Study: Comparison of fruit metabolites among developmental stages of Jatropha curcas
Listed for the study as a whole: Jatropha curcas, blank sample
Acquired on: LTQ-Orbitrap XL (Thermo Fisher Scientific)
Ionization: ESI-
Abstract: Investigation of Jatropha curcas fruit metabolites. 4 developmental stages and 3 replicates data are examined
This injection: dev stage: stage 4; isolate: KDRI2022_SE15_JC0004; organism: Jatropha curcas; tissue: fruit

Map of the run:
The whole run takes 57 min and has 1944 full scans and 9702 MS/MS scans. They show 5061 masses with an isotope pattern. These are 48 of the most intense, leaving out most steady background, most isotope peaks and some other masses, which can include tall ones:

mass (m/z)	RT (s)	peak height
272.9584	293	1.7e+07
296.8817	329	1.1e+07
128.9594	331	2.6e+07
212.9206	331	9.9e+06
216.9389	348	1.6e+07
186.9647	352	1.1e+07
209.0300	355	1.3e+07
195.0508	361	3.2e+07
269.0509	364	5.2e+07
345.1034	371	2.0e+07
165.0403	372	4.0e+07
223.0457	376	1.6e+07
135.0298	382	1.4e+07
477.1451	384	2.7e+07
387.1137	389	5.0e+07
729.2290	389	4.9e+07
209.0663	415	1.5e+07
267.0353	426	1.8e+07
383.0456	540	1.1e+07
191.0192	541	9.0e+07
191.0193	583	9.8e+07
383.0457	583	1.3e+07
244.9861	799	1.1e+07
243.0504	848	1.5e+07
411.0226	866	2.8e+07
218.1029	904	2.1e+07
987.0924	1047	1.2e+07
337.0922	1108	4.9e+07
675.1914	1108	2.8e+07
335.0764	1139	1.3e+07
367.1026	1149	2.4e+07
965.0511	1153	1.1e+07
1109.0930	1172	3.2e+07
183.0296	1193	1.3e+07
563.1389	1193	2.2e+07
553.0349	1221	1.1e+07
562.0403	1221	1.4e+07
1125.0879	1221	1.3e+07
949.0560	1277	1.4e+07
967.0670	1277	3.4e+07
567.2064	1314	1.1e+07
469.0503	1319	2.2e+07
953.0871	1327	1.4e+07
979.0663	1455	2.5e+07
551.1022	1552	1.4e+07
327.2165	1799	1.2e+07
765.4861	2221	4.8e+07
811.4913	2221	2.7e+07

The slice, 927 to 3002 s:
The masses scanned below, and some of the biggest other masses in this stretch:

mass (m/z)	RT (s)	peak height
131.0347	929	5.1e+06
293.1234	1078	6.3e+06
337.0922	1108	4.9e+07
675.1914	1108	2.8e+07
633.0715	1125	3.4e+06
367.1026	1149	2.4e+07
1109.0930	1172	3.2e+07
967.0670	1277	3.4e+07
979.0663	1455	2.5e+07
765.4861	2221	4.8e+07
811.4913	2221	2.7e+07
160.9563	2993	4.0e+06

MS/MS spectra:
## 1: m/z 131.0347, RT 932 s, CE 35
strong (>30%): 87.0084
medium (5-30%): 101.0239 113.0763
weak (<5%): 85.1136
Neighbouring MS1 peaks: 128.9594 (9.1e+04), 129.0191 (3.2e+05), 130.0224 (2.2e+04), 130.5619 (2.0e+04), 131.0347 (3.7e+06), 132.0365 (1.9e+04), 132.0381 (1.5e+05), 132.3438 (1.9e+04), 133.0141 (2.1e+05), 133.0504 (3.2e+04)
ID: Composition C5H7O4-; not identified further.
Candidates for C5H8O4 [M-H]-, with the chance of each: 4-hydroxy-2-oxopentanoate, CC(O)CC(=O)C(=O)O (18%); 1,3-dihydroxycyclobutane-1-carboxylic acid, O=C(O)C1(O)CC(O)C1 (7%); 2,4-dihydroxypent-2-enoic acid, CC(O)C=C(O)C(=O)O (6%); not listed (69%)

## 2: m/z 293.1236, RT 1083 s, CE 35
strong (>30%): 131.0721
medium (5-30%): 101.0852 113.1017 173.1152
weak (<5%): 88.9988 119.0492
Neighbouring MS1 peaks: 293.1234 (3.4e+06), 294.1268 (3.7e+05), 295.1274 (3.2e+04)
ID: Composition C12H21O8-; not identified further.

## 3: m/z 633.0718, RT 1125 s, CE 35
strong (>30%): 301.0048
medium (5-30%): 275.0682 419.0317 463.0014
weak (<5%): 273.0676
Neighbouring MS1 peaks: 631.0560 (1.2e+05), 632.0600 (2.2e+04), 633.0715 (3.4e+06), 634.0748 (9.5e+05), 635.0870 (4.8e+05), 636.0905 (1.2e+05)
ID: [M-H]- of C27H22O18: Corilagin, O=C(OC1OC2COC(=O)c3cc(O)c(O)c(O)c3-c3c(cc(O)c(O)c3O)C(=O)OC(C2O)C1O)c1cc(O)c(O)c(O)c1, or an isomer much like it. Class: Tannins.
Candidates for C27H22O18 [M-H]-, with the chance of each: Corilagin, O=C(OC1OC2COC(=O)c3cc(O)c(O)c(O)c3-c3c(cc(O)c(O)c3O)C(=O)OC(C2O)C1O)c1cc(O)c(O)c(O)c1 (44%); Strictinin, O=C(OC1OC2COC(=O)c3cc(O)c(O)c(O)c3-c3c(cc(O)c(O)c3O)C(=O)OC2C(O)C1O)c1cc(O)c(O)c(O)c1 (7%); not listed (49%)

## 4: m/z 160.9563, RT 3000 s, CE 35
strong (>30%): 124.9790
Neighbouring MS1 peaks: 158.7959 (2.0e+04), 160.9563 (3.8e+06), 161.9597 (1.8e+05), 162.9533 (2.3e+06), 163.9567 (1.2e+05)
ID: Composition C6H3Cl2O-; not identified further. Possibly formed in the source.

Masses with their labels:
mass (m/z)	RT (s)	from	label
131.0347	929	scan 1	C5H7O4-
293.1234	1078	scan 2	C12H21O8-
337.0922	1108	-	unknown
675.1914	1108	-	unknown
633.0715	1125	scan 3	Corilagin or an isomer, C27H22O18 [M-H]-
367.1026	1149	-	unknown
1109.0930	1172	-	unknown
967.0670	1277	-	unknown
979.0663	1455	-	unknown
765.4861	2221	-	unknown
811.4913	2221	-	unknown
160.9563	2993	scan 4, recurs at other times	probably C6H3Cl2O- (perhaps background, or a peak's tail)